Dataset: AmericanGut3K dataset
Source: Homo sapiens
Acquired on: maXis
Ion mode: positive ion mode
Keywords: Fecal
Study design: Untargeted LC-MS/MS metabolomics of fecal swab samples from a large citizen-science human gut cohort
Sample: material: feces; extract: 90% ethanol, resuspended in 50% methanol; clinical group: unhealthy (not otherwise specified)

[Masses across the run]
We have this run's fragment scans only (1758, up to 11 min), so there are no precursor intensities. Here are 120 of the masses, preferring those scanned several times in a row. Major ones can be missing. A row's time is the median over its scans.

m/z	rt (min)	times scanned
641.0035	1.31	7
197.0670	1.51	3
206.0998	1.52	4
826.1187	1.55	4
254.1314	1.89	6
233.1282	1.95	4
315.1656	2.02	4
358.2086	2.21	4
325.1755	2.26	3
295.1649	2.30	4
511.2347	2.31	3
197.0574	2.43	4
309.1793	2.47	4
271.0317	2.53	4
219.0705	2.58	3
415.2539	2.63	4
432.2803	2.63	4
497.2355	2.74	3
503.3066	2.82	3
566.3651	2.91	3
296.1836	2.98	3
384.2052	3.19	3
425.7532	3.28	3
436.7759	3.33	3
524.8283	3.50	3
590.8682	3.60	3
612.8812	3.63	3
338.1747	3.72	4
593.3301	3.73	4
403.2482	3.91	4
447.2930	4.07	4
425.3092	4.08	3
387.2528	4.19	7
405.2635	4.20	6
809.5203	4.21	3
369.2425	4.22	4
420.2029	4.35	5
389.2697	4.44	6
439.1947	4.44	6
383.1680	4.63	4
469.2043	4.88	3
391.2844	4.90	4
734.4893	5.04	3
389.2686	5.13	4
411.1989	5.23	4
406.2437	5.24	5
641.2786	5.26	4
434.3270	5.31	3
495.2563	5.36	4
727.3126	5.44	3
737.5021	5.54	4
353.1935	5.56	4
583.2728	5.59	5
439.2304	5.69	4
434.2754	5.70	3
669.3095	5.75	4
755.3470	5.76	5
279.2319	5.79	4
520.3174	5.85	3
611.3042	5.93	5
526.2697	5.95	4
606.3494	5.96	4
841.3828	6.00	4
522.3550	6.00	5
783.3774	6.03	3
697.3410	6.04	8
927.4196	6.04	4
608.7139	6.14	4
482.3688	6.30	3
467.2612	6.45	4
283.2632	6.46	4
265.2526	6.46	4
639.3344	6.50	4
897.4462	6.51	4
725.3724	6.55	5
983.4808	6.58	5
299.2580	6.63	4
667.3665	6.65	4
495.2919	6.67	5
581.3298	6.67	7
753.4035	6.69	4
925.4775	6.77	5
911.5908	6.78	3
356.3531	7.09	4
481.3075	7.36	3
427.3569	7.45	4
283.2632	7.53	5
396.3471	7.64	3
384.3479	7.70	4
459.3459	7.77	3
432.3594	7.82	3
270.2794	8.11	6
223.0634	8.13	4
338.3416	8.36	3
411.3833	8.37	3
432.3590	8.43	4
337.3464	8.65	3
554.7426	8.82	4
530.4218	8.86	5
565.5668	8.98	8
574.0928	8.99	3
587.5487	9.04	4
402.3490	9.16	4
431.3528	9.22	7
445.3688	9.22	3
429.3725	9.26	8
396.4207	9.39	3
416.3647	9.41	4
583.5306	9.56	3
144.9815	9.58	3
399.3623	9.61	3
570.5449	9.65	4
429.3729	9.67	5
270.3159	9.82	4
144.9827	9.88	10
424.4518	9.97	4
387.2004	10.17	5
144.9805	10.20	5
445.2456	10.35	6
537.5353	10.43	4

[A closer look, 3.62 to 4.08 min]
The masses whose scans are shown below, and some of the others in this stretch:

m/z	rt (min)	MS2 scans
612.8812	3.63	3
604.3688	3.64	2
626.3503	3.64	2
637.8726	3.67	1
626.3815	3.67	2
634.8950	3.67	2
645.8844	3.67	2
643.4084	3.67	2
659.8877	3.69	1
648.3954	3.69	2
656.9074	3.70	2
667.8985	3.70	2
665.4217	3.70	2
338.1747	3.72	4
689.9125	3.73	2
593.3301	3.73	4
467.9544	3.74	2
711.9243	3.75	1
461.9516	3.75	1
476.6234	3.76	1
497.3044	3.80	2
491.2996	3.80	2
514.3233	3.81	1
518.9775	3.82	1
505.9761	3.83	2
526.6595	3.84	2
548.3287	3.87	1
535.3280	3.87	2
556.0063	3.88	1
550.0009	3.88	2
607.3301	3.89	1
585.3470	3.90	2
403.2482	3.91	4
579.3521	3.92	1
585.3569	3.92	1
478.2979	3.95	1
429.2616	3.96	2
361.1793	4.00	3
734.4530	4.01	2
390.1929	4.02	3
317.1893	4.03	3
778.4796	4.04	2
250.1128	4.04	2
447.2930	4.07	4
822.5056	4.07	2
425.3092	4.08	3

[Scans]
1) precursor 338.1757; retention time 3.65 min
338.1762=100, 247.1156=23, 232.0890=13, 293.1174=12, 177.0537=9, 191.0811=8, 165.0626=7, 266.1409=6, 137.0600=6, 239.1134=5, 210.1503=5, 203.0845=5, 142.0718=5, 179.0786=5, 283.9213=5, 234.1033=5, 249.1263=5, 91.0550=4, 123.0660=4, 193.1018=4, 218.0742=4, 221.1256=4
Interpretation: Best ion formula, uncertain: C21H24NO3+.

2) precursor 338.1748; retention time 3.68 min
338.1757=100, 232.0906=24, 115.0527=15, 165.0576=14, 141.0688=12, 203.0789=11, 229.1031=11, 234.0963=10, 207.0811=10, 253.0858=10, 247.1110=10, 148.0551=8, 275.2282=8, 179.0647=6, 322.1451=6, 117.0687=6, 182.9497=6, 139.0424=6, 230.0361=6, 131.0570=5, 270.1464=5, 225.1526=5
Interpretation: Best ion formula, uncertain: C21H24NO3+.

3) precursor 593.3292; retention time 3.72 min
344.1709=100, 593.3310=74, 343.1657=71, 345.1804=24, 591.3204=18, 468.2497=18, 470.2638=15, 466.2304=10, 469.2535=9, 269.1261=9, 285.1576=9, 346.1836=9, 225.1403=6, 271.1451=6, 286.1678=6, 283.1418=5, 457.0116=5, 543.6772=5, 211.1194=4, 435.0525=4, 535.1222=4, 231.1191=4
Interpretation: Likely formula C33H44N4O6 ([M+H]+, ion C33H45N4O6+).
Peak formulas, by exact mass: 211.1194: C9H15N4O2+; 269.1261: C16H17N2O2+; 271.1451: C16H19N2O2+; 283.1418: C17H19N2O2+; 285.1576: C17H21N2O2+; 343.1657: C19H23N2O4+; 344.1709: C19H24N2O4+•; 345.1804: C19H25N2O4+; 466.2304: C26H32N3O5+; 470.2638: C26H36N3O5+; 593.3310: precursor
Ranked candidates for C33H44N4O6 [M+H]+: 12% CCC1=C(C)C(=O)NC1CC1=NC(=Cc2[nH]c(CC3NC(=O)C(CC)C3C)c(C)c2CCC(=O)O)C(CCC(=O)O)=C1C (in silico); 4% CCC=C(C)C(Cc1[nH]c(C=C2N=C(CC3NC(=O)C(C)=C3CC)C(C)=C2CCC(=O)O)c(CCC(=O)O)c1C)NC=O; 84% not listed

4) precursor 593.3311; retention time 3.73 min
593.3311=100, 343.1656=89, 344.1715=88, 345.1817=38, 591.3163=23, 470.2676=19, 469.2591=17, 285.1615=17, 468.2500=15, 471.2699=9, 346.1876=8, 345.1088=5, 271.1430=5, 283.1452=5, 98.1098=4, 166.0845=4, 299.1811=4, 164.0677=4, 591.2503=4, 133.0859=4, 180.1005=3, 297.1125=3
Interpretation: Likely formula C33H44N4O6 ([M+H]+, ion C33H45N4O6+).
Peak formulas, by exact mass: 271.1430: C16H19N2O2+; 283.1452: C17H19N2O2+; 285.1615: C22H21+; 343.1656: C19H23N2O4+; 344.1715: C19H24N2O4+•; 345.1088: C17H17N2O6+; 345.1817: C19H25N2O4+; 469.2591: C28H37O6+; 470.2676: C31H36NO3+; 593.3311: precursor
Ranked candidates for C33H44N4O6 [M+H]+: 12% CCC1=C(C)C(=O)NC1CC1=NC(=Cc2[nH]c(CC3NC(=O)C(CC)C3C)c(C)c2CCC(=O)O)C(CCC(=O)O)=C1C (in silico); 4% CCC=C(C)C(Cc1[nH]c(C=C2N=C(CC3NC(=O)C(C)=C3CC)C(C)=C2CCC(=O)O)c(CCC(=O)O)c1C)NC=O; 84% not listed

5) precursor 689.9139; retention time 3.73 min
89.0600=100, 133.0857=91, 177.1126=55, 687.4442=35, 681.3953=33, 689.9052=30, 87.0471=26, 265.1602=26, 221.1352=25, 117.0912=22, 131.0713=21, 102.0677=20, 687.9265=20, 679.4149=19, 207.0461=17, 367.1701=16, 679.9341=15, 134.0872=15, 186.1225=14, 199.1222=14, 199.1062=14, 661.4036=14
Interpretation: Low-mass fragments fit 117.0912 C6H13O2+, 89.0600 C4H9O2+. No confident formula. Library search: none.

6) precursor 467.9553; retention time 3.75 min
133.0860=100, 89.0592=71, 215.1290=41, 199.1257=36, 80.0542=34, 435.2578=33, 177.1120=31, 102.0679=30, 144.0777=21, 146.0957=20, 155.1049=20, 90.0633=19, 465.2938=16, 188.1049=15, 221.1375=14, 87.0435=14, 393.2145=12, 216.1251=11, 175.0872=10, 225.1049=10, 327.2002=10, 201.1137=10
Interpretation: Low-mass fragments fit 146.0957 C10H12N+, 133.0860 C6H13O3+, 89.0592 C4H9O2+, 87.0435 C4H7O2+. No confident formula. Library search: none.

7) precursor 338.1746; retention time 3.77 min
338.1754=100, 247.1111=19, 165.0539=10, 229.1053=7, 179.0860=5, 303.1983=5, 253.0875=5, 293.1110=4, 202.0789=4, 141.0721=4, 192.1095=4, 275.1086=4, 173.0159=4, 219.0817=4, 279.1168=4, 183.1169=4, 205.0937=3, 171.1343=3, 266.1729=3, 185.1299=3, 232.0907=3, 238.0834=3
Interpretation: Ion formula C21H24NO3+; adduct and structure open.

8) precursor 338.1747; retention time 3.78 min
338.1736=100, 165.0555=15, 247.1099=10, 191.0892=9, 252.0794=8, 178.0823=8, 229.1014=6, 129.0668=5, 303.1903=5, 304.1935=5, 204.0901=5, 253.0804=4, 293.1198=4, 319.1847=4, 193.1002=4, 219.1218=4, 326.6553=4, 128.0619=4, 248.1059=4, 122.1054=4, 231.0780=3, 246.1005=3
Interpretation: Ion formula C21H24NO3+; adduct and structure open.

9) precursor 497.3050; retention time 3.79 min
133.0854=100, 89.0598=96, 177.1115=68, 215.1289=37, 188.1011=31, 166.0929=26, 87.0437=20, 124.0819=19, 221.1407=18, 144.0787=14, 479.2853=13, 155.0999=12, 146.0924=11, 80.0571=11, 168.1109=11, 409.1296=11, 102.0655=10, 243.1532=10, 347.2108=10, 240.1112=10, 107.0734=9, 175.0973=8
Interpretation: Low-mass fragments fit 102.0655 C3H8N3O+, 89.0598 C4H9O2+, 87.0437 C4H7O2+. No confident formula. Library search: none.

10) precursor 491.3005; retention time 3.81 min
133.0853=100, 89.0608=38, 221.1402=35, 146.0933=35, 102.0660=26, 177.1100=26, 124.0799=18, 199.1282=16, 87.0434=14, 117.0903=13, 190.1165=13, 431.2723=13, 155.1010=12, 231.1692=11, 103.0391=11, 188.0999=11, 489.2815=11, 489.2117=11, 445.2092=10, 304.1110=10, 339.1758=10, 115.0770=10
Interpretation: Best ion formula, uncertain: C28H43O7+. A better scan would help confirm this.

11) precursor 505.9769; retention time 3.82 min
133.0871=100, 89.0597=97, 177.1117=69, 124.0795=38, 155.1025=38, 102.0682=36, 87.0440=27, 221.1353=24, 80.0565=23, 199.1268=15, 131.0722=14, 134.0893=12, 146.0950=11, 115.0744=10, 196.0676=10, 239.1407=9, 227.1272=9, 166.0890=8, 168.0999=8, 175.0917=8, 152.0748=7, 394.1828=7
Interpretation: Low-mass fragments fit 89.0597 C4H9O2+, 87.0440 C4H7O2+. No confident formula. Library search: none.

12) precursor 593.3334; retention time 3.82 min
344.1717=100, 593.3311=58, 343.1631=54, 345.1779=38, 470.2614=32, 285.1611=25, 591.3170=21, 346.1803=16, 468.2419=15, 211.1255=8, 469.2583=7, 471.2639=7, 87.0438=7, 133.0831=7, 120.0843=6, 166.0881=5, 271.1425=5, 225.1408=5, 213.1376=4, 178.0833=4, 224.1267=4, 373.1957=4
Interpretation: Likely formula C33H44N4O6 ([M+H]+, ion C33H45N4O6+). Likely class: Tetrapyrroles and derivatives.
Peak formulas, by exact mass: 87.0438: C4H7O2+; 271.1425: C16H19N2O2+; 343.1631: C19H23N2O4+; 344.1717: C19H24N2O4+•; 468.2419: C30H32N2O3+•; 469.2583: C28H37O6+; 470.2614: C26H36N3O5+; 593.3311: precursor
Ranked candidates for C33H44N4O6 [M+H]+: 12% CCC1=C(C)C(=O)NC1CC1=NC(=Cc2[nH]c(CC3NC(=O)C(CC)C3C)c(C)c2CCC(=O)O)C(CCC(=O)O)=C1C (in silico); 4% CCC=C(C)C(Cc1[nH]c(C=C2N=C(CC3NC(=O)C(C)=C3CC)C(C)=C2CCC(=O)O)c(CCC(=O)O)c1C)NC=O; 84% not listed

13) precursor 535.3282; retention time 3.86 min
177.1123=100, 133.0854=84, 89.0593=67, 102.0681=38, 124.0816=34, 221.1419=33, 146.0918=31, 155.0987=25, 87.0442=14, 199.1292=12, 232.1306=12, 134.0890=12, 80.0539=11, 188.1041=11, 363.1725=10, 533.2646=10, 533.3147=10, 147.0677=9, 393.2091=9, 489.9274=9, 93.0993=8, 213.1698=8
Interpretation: Low-mass fragments fit 146.0918 C5H12N3O2+, 89.0593 C4H9O2+, 87.0442 C4H7O2+. No confident formula. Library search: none.

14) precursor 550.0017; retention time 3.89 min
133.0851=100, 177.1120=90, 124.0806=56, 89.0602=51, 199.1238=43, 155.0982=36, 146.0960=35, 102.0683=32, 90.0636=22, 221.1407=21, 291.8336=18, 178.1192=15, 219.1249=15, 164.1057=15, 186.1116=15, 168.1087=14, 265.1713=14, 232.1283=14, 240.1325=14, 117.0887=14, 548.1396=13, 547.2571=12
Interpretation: Low-mass fragments fit 146.0960 C10H12N+, 89.0602 C4H9O2+. No confident formula. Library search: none.

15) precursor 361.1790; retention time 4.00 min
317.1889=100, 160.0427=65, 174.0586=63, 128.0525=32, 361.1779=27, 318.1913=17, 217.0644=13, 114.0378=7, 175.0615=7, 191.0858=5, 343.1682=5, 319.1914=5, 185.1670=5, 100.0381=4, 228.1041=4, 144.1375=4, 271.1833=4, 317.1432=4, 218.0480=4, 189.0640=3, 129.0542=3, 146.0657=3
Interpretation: Likely formula C16H28N2O5S ([M+H]+, ion C16H29N2O5S+).
Peak formulas, by exact mass: 100.0381: C4H6NO2+; 114.0378: C5H8NS+; 128.0525: C6H10NS+; 144.1375: C8H18NO+; 160.0427: C6H10NO2S+; 174.0586: C7H12NO2S+; 191.0858: C15H11+; 217.0644: C8H13N2O3S+; 228.1041: C11H18NO2S+; 317.1889: C15H29N2O3S+; 343.1682: C16H27N2O4S+; 361.1779: precursor
Ranked candidates for C16H28N2O5S [M+H]+: 16% CCCCCCCC(=O)NC(C(=O)O)C1NC(C(=O)O)C(C)(C)S1 (in silico); 84% not listed

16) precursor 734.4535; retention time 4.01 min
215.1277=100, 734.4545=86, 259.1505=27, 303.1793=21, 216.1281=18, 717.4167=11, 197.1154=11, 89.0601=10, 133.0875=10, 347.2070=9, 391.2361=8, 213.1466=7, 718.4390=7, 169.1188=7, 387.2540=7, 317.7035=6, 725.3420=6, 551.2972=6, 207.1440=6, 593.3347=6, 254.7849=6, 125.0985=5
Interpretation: Likely formula C33H64O16 ([M+NH4]+, ion C33H68NO16+). A better scan would help confirm this.
Peak formulas, by exact mass: 89.0601: C4H9O2+; 215.1277: C11H19O4+; 303.1793: C15H27O6+; 347.2070: C17H31O7+; 387.2540: C24H35O4+; 593.3347: C25H53O15+; 734.4545: precursor
Ranked candidates for C33H64O16 [M+NH4]+: 16% O=C(O)CCCCCCCC(=O)OCCOCCOCCOCCOCCOCCOCCOCCOCCOCCOCCOCCO (in silico); 84% not listed

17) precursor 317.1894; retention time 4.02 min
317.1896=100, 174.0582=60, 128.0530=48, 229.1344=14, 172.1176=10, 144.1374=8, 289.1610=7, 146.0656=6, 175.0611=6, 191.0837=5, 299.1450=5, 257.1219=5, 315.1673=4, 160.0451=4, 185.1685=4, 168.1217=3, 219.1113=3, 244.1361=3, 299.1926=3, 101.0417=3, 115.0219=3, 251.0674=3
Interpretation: Likely formula C15H28N2O3S ([M+H]+, ion C15H29N2O3S+). A better scan would help confirm this.
Peak formulas, by exact mass: 101.0417: C5H9S+; 115.0219: C5H7OS+; 128.0530: C6H10NS+; 144.1374: C8H18NO+; 174.0582: C7H12NO2S+; 191.0837: C7H15N2O2S+; 244.1361: C12H22NO2S+; 317.1896: precursor
Ranked candidates for C15H28N2O3S [M+H]+: 5% CCCCCCCC(=O)NCC1NC(C(=O)O)C(C)(C)S1 (in silico); 5% CCCCCC(C)NC(=O)CN1CCSCC1CC(=O)O; 90% not listed

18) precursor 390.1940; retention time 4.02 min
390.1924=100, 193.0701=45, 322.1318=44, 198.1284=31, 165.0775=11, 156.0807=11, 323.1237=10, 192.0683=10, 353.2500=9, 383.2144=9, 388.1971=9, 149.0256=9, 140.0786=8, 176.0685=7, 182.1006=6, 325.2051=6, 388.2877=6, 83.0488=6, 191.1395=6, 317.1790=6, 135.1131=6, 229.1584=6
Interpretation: Best ion formula, uncertain: C22H24N5O2+.

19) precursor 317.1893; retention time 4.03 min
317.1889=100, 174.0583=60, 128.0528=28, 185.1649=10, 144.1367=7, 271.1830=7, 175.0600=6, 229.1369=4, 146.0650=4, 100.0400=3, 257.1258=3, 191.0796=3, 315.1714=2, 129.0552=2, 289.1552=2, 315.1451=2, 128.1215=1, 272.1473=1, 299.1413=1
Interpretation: Likely formula C15H28N2O3S ([M+H]+, ion C15H29N2O3S+).
Peak formulas, by exact mass: 100.0400: C4H6NO2+; 128.0528: C6H10NS+; 174.0583: C7H12NO2S+; 185.1649: C10H21N2O+; 229.1369: C11H21N2OS+; 271.1830: C14H27N2OS+; 317.1889: precursor
Ranked candidates for C15H28N2O3S [M+H]+: 6% CCCCCCCC(=O)NCC1NC(C(=O)O)C(C)(C)S1 (in silico); 6% CCCCCC(C)NC(=O)CN1CCSCC1CC(=O)O; 3% CC(C)CCC(C)NC(=O)CN1CCSCC1CC(=O)O; 85% not listed

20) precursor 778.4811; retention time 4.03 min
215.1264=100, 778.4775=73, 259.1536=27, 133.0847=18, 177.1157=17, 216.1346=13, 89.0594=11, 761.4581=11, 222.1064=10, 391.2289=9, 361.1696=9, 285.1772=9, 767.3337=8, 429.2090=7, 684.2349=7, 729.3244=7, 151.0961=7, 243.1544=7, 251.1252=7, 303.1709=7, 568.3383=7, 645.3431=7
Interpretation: Likely formula C35H68O17 ([M+NH4]+, ion C35H72NO17+). A better scan would help confirm this.
Peak formulas, by exact mass: 89.0594: C4H9O2+; 133.0847: C6H13O3+; 151.0961: C6H15O4+; 215.1264: C11H19O4+; 259.1536: C13H23O5+; 361.1696: C13H29O11+; 778.4775: precursor
Ranked candidates for C35H68O17 [M+NH4]+: 16% O=C(O)CCCCCCCC(=O)OCCOCCOCCOCCOCCOCCOCCOCCOCCOCCOCCOCCOCCO (in silico); 84% not listed

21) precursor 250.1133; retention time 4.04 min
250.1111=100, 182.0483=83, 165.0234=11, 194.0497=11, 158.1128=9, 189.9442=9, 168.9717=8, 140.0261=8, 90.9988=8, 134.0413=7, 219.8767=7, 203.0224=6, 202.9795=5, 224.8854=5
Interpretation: Best ion formula, uncertain: C11H16N5S+. A better scan would help confirm this.
Peak formulas, by exact mass: 165.0234: C6H5N4S+; 182.0483: C6H8N5S+; 194.0497: C7H8N5S+; 250.1111: precursor
Ranked candidates for C11H15N5S [M+H]+: 17% N-(3-methylbut-2-enyl)-2-methylsulfanyl-7H-purin-6-amine, CSc1nc(NCC=C(C)C)c2[nH]cnc2n1; 83% not listed

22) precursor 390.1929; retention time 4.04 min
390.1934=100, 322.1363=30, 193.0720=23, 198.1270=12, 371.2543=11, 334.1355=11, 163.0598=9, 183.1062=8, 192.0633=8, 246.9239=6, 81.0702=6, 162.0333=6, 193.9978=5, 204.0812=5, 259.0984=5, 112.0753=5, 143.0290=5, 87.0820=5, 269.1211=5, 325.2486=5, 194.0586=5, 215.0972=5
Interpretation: Best ion formula, uncertain: C22H24N5O2+.

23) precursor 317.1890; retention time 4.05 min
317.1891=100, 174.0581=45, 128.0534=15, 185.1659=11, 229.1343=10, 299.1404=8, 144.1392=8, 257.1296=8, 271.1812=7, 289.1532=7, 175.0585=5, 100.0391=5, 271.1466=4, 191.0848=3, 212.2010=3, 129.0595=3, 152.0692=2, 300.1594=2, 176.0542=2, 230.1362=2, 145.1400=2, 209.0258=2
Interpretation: Tentative formulas, best first: C15H29N2O3S+ 0.51. If right, neutral C15H28N2O3S, [M+H]+. Assuming C15H29N2O3S+: fragments: 271.1466 C13H23N2O2S+, 212.2010 C13H26NO+, 191.0848 C7H15N2O2S+, 174.0581 C7H12NO2S+, 128.0534 C6H10NS+, 100.0391 C4H6NO2+. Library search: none.

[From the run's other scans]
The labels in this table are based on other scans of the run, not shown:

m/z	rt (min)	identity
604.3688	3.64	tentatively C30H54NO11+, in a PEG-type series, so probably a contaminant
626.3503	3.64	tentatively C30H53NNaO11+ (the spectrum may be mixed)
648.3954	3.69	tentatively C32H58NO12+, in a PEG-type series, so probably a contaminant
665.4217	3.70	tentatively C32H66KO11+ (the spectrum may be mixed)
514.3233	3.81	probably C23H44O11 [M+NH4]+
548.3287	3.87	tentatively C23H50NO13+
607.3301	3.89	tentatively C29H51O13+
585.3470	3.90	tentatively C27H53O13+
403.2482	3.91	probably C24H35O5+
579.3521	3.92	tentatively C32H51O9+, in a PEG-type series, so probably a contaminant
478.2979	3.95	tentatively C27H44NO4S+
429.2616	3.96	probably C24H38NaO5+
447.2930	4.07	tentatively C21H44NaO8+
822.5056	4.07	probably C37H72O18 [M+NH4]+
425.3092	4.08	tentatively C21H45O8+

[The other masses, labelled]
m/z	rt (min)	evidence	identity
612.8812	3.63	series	probably an ethoxylated polymer, one of a series 44.026 Da apart in neutral mass
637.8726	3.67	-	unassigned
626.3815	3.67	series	probably an ethoxylated polymer, one of a series 44.026 Da apart in neutral mass
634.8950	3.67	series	probably an ethoxylated polymer, one of a series 44.026 Da apart in neutral mass
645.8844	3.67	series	probably an ethoxylated polymer, one of a series 44.026 Da apart in neutral mass
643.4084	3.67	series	probably an ethoxylated polymer, one of a series 44.026 Da apart in neutral mass
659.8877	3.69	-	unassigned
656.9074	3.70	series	probably an ethoxylated polymer, one of a series 44.026 Da apart in neutral mass
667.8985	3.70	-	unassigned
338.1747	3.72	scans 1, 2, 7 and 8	tentatively C21H24NO3+
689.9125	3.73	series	probably an ethoxylated polymer, one of a series 44.026 Da apart in neutral mass
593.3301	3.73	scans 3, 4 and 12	probably C33H44N4O6 [M+H]+
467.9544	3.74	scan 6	unassigned
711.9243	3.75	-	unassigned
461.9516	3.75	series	probably an ethoxylated polymer, one of a series 44.026 Da apart in neutral mass
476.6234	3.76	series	probably an ethoxylated polymer, one of a series 44.026 Da apart in neutral mass
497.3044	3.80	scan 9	unassigned
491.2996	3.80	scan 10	tentatively C28H43O7+, in a PEG-type series, so probably a contaminant
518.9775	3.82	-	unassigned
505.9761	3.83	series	probably an ethoxylated polymer, one of a series 44.026 Da apart in neutral mass
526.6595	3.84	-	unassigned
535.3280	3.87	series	probably an ethoxylated polymer, one of a series 44.026 Da apart in neutral mass
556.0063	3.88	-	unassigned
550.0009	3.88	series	probably an ethoxylated polymer, one of a series 44.026 Da apart in neutral mass
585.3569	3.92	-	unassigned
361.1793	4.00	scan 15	probably C16H28N2O5S [M+H]+
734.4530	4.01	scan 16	probably C33H64O16 [M+NH4]+
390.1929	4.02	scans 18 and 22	tentatively C22H24N5O2+
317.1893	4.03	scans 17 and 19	probably C15H28N2O3S [M+H]+
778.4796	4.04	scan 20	probably C35H68O17 [M+NH4]+
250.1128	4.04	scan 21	tentatively C11H16N5S+